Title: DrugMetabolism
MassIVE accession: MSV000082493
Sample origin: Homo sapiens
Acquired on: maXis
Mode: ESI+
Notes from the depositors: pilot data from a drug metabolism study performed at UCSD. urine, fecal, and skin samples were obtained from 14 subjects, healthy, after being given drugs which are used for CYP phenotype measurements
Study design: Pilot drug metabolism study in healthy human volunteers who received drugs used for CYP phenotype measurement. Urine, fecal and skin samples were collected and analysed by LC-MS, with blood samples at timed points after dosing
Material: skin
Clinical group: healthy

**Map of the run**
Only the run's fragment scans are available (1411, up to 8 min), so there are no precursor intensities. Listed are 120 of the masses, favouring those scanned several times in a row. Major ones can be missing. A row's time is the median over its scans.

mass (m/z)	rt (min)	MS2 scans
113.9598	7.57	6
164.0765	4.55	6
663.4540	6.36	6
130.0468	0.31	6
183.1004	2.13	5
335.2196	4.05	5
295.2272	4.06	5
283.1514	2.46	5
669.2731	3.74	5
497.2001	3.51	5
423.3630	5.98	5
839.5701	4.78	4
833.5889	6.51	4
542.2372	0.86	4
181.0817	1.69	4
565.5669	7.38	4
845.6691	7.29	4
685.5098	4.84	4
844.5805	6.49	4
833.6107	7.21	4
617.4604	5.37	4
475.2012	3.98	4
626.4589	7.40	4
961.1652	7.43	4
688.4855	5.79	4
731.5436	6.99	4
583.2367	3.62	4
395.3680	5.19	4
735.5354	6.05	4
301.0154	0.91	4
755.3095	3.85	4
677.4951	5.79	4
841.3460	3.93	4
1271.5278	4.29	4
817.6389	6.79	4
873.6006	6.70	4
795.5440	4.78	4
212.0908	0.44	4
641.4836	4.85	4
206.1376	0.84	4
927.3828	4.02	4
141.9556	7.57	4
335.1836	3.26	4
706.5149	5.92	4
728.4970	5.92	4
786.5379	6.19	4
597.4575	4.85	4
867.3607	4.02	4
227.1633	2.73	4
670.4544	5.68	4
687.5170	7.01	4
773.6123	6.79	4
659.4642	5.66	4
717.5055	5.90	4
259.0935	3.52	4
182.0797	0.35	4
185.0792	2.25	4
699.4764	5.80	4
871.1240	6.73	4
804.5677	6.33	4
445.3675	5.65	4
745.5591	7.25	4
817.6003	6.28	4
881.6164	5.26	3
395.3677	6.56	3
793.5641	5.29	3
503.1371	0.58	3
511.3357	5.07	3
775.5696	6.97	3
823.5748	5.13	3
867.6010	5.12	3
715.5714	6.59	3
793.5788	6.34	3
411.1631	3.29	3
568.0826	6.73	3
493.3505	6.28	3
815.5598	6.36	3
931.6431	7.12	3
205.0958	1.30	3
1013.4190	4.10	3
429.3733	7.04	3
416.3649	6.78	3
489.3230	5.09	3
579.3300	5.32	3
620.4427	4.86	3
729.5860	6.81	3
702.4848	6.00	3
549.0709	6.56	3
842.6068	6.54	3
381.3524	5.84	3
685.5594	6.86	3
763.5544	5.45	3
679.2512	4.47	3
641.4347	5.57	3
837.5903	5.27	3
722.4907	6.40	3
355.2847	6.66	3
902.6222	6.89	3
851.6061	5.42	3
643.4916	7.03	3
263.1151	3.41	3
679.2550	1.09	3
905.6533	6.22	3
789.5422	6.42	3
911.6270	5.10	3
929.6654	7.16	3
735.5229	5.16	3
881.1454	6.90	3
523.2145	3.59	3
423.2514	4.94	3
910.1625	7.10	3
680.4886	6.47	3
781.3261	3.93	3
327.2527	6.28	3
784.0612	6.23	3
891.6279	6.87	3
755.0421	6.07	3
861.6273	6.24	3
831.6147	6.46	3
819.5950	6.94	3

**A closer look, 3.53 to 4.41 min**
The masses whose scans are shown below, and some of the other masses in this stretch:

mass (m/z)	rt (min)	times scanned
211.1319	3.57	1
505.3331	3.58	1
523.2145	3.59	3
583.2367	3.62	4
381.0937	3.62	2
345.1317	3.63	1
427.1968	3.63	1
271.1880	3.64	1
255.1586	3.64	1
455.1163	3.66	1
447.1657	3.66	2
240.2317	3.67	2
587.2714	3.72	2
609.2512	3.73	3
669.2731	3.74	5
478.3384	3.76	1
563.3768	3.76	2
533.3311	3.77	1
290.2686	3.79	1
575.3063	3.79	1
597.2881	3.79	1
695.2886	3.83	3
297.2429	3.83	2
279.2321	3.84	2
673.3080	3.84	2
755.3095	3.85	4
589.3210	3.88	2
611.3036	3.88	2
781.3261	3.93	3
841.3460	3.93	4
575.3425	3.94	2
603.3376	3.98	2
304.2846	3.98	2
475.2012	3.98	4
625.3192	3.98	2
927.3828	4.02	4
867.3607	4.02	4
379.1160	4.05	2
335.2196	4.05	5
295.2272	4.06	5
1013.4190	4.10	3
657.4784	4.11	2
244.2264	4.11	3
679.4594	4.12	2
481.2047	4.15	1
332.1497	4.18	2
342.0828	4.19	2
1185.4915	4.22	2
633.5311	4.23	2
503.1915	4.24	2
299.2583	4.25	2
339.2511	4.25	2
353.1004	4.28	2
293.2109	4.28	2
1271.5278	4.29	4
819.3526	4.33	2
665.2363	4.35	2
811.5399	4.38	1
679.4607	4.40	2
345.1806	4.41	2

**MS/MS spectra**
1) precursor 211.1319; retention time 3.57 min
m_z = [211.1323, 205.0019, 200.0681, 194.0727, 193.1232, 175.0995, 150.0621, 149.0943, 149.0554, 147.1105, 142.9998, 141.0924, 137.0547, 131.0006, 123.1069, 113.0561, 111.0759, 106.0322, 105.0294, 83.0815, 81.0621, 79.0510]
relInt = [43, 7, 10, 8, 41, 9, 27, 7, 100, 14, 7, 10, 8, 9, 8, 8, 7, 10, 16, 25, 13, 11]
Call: The ion is C12H19O3+. A better scan would help confirm this. Much of the strong signal is not assigned to this ion.

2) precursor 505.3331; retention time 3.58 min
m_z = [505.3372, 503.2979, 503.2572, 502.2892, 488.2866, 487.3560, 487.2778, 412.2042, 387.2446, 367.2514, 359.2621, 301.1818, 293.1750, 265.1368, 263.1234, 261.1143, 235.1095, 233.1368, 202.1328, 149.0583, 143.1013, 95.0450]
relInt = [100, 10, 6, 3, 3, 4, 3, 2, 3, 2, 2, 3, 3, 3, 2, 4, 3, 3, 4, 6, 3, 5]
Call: Ion formula probably C24H50NaO9+. This ion alone may not settle the call.

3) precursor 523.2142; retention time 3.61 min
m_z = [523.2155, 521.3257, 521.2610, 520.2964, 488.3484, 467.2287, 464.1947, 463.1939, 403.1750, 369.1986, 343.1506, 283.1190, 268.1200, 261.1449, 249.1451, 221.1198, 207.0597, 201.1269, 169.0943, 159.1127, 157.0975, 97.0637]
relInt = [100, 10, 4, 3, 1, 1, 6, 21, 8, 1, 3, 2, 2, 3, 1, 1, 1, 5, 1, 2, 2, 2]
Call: Ion formula probably C24H36NaO11+. (p = 0.68).
Annotated peaks:
201.1269 = C14H17O+
207.0597 = C9H12NaO4+
283.1190 = C14H19O6+
343.1506 = C18H24NaO5+
369.1986 = C21H30NaO4+
523.2155 = C24H36NaO11+ precursor

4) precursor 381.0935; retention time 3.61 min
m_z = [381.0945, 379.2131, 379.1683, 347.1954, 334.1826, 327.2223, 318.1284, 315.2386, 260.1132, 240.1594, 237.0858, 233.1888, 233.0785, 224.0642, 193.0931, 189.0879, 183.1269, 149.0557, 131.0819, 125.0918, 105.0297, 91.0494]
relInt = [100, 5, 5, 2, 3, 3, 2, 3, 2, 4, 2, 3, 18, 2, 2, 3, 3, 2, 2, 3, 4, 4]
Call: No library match. Ranked ion formulas (unconfirmed): C17H21N2O4S2+, score 0.13; C16H17N2O9+, score 0.12.

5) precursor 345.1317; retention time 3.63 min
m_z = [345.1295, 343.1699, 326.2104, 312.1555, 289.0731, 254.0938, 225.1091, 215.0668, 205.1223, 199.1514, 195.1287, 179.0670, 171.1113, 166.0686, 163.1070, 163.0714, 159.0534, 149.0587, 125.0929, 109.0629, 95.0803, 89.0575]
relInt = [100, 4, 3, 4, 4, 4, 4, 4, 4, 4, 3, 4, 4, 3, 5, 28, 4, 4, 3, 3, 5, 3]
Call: Ion formula probably C17H22NaO6+. A better scan would help confirm this. (p = 0.80).
Annotated peaks:
125.0929 = C6H14NaO+
149.0587 = C9H9O2+
163.0714 = C8H12NaO2+
163.1070 = C9H16NaO+
179.0670 = C8H12NaO3+
205.1223 = C13H17O2+
215.0668 = C11H12NaO3+
345.1295 = C17H22NaO6+ precursor

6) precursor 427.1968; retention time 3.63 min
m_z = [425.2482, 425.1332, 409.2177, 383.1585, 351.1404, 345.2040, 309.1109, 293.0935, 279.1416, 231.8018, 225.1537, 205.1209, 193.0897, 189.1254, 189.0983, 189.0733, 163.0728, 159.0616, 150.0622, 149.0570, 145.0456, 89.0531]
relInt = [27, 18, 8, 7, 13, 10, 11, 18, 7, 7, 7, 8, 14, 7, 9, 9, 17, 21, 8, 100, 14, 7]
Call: Ion formula probably C25H28N2NaO3+. This ion alone may not settle the call. (p = 0.88).
Annotated peaks:
149.0570 = C7H10NaO2+
163.0728 = C8H12NaO2+
189.0983 = C9H14N2NaO+
383.1585 = C24H24NaO3+

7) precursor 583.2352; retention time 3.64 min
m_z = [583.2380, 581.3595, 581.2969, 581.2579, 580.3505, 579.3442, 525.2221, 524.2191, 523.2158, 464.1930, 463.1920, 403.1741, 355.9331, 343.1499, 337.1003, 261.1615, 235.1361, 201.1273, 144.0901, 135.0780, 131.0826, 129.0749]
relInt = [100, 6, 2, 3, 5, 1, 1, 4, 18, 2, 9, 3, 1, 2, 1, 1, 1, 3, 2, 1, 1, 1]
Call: Ion formula probably C26H40NaO13+. A better scan would help confirm this. (p = 0.77).
Annotated peaks:
135.0780 = C7H12NaO+
201.1273 = C14H17O+
343.1499 = C18H24NaO5+
403.1741 = C20H28NaO7+
583.2380 = C26H40NaO13+ precursor

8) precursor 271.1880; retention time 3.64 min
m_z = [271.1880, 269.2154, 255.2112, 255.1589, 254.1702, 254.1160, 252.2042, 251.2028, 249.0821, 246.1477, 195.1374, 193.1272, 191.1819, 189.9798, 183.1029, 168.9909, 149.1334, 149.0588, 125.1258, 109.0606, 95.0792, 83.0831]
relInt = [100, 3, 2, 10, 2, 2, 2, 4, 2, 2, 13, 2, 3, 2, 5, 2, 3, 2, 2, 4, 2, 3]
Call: Ion formula probably C15H27O4+. This spectrum alone may not be enough to confirm it.

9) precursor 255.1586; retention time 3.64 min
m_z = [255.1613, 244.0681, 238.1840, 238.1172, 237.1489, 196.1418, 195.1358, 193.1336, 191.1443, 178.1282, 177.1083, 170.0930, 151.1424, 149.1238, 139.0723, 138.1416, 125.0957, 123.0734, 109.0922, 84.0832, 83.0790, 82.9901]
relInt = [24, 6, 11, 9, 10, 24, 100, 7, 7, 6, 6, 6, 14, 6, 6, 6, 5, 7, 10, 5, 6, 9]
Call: The ion is C12H24NaO4+. A better scan would help confirm this. (p = 0.91).
Annotated peaks:
125.0957 = C8H13O+
139.0723 = C6H12NaO2+
195.1358 = C10H20NaO2+

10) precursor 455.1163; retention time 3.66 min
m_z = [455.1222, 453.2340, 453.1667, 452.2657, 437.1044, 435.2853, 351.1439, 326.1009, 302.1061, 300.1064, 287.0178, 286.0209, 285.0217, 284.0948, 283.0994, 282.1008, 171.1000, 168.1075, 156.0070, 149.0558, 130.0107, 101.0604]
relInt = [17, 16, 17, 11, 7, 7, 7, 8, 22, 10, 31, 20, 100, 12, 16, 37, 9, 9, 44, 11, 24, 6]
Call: Ion C19H24ClN4O5S+, likely [M+H]+ of C19H23ClN4O5S; structure open. (p = 0.76).
Annotated peaks:
101.0604 = C5H9O2+
149.0558 = C4H9N2O4+
171.1000 = C9H15O3+
285.0217 = C10H10ClN4O2S+
286.0209 = C10H9ClN3O5+
437.1044 = C19H22ClN4O4S+
Candidates for C19H23ClN4O5S [M+H]+, with the chance of each:
18% O=C(O)CCCCCCCC(=O)Nc1ccc(S(=O)(=O)Nc2ccc(Cl)nn2)cc1 (in silico)
82% not listed

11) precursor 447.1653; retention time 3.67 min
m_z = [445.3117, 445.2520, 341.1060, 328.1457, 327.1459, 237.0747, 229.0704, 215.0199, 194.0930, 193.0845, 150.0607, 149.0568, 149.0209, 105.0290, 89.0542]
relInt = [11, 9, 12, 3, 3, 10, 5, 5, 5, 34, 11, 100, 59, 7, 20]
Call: Ion formula probably C23H27O9+. A better scan would help confirm this. Much of the strong signal is not assigned to this ion.

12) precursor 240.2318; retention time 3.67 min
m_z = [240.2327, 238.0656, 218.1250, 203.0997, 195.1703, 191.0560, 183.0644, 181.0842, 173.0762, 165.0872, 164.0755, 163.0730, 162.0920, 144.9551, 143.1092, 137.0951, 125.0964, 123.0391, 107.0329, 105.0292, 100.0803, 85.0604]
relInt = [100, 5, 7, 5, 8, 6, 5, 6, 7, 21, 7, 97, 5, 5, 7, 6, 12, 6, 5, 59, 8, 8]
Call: Ion formula probably C15H30NO+. Possibly formed in the source. Much of the strong signal is not assigned to this ion.

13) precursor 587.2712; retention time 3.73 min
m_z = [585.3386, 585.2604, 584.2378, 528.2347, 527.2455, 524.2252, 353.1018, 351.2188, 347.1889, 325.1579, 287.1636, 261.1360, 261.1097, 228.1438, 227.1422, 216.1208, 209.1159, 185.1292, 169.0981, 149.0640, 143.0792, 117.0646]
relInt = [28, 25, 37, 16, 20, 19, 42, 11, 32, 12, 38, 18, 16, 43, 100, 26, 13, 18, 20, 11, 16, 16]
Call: The ion is C28H43O13+. This ion alone may not settle the call. Much of the strong signal is not assigned to this ion.

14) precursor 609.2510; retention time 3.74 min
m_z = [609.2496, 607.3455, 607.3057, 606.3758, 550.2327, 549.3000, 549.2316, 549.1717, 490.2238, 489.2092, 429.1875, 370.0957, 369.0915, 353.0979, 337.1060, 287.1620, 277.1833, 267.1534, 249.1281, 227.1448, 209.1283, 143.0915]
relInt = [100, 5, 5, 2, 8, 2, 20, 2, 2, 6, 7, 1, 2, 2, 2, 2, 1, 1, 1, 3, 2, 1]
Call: Ion formula probably C28H42NaO13+. (p = 0.83).
Annotated peaks:
249.1281 = C18H17O+
267.1534 = C13H24NaO4+
337.1060 = C11H22NaO10+
429.1875 = C22H30NaO7+
609.2496 = C28H42NaO13+ precursor

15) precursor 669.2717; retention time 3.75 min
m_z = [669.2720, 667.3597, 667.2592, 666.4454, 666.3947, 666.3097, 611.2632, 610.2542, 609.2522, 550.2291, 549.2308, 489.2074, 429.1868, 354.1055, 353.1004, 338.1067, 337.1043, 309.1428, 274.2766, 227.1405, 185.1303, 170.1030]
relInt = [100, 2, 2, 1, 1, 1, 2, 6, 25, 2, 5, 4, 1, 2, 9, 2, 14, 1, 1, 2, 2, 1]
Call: Ion formula probably C30H46NaO15+. (p = 0.69).
Annotated peaks:
309.1428 = C18H22NaO3+
429.1868 = C22H30NaO7+
489.2074 = C24H34NaO9+
669.2720 = C30H46NaO15+ precursor

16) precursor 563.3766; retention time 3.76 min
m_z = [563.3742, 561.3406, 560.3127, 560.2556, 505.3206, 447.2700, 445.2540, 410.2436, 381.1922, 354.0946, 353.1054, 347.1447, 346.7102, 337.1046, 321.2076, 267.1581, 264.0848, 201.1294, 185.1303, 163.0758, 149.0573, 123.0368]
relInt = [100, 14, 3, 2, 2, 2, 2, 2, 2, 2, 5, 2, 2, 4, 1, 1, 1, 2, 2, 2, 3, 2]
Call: Ion formula probably C27H56NaO10+. This ion alone may not settle the call.

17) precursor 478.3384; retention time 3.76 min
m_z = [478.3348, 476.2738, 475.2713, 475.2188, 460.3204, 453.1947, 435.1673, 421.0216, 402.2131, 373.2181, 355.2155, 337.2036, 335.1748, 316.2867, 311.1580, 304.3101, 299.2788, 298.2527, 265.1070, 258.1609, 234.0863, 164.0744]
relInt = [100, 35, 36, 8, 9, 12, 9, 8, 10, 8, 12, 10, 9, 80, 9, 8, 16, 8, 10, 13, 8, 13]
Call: Ion formula probably C24H48NO8+. A better scan would help confirm this.

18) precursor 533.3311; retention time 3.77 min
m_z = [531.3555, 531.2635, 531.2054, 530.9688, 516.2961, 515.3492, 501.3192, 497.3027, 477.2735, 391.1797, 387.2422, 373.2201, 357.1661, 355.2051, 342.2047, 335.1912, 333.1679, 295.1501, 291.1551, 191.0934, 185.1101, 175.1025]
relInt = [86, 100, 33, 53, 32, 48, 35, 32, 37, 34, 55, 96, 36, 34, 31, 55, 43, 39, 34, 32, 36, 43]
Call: Ion formula probably C27H49O10+. A better scan would help confirm this.

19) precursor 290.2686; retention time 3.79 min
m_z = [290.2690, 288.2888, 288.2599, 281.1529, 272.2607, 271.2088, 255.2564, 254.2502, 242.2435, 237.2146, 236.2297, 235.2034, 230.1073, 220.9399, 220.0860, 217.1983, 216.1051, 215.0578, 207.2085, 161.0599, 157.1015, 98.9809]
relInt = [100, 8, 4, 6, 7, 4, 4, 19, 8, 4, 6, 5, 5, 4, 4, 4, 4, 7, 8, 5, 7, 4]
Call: Ion formula probably C16H36NO3+. A better scan would help confirm this.

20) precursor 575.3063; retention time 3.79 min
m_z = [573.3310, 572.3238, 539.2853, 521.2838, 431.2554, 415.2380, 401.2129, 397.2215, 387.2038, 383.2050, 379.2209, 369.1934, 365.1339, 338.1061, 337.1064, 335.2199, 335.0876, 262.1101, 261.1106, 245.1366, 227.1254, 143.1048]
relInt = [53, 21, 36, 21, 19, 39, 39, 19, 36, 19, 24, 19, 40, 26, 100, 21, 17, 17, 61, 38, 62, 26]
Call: The ion is C28H47O12+. A better scan would help confirm this.

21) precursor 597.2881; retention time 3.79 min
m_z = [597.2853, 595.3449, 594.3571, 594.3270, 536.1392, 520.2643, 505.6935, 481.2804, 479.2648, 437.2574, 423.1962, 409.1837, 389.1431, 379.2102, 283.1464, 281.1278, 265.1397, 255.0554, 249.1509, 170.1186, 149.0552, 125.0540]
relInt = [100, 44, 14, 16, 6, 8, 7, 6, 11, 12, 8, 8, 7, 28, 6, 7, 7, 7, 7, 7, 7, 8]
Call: The ion is C28H46NaO12+. This ion alone may not settle the call.

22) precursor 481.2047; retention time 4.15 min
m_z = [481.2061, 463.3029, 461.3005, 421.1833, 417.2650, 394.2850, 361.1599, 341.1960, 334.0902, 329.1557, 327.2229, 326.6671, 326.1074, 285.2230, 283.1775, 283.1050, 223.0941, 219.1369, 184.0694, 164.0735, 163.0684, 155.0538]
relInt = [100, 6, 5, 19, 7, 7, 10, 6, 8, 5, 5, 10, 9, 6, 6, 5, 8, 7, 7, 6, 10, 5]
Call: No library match. No formula scored well. Precursor loses C2H4O2 to 421.1833.

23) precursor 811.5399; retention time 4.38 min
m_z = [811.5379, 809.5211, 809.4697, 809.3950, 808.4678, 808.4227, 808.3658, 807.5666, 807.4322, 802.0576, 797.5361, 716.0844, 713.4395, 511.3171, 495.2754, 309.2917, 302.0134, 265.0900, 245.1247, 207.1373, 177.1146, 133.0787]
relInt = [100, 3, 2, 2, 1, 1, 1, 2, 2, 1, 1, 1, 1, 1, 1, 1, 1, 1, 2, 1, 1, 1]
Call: Ion formula probably C43H81NaO10P+. This ion alone may not settle the call.

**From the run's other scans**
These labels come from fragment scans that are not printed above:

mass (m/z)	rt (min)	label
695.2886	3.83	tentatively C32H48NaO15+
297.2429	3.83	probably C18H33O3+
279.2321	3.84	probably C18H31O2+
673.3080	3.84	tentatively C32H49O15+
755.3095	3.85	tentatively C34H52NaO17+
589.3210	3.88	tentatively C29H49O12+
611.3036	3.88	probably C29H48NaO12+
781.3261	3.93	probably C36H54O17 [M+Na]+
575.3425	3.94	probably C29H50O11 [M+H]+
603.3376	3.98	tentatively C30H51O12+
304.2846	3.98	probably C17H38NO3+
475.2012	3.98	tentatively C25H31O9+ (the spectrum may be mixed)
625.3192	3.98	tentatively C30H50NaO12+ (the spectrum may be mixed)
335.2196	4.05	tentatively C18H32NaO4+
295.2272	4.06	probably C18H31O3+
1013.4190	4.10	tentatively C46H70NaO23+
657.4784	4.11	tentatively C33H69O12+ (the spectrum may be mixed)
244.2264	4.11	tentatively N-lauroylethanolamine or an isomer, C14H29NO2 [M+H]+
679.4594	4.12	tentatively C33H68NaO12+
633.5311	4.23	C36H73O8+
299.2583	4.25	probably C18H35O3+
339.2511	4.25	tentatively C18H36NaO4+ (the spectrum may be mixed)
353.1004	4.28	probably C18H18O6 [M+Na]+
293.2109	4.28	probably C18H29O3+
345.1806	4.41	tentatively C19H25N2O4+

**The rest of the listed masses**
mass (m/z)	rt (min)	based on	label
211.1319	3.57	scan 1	probably C12H19O3+ (the spectrum may be mixed)
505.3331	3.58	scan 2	tentatively C24H50NaO9+
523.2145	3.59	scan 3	tentatively C24H36NaO11+
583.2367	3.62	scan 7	tentatively C26H40NaO13+
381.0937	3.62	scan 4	unknown
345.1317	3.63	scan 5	tentatively C17H22NaO6+
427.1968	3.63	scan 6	tentatively C25H28N2NaO3+
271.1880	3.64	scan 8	tentatively C15H27O4+
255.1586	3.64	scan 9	probably C12H24NaO4+
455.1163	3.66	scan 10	probably C19H23ClN4O5S [M+H]+
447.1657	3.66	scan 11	tentatively C23H27O9+ (the spectrum may be mixed)
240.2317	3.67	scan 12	tentatively C15H30NO+ (the spectrum may be mixed)
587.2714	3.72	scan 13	probably C28H43O13+ (the spectrum may be mixed)
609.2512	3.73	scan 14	tentatively C28H42NaO13+
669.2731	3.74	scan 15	tentatively C30H46NaO15+
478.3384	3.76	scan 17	tentatively C24H48NO8+
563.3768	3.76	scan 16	tentatively C27H56NaO10+
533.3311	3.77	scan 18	tentatively C27H49O10+
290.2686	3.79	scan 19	tentatively C16H36NO3+
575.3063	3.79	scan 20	probably C28H47O12+
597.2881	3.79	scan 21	probably C28H46NaO12+
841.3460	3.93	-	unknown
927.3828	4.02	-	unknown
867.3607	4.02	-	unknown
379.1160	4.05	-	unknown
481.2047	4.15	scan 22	unknown
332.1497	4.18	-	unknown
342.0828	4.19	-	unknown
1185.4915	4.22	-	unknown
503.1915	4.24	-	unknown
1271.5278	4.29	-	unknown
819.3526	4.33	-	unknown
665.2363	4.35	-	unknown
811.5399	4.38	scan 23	tentatively C43H81NaO10P+
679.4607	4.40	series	probably an ethoxylated polymer, in a series with steps of C2H4O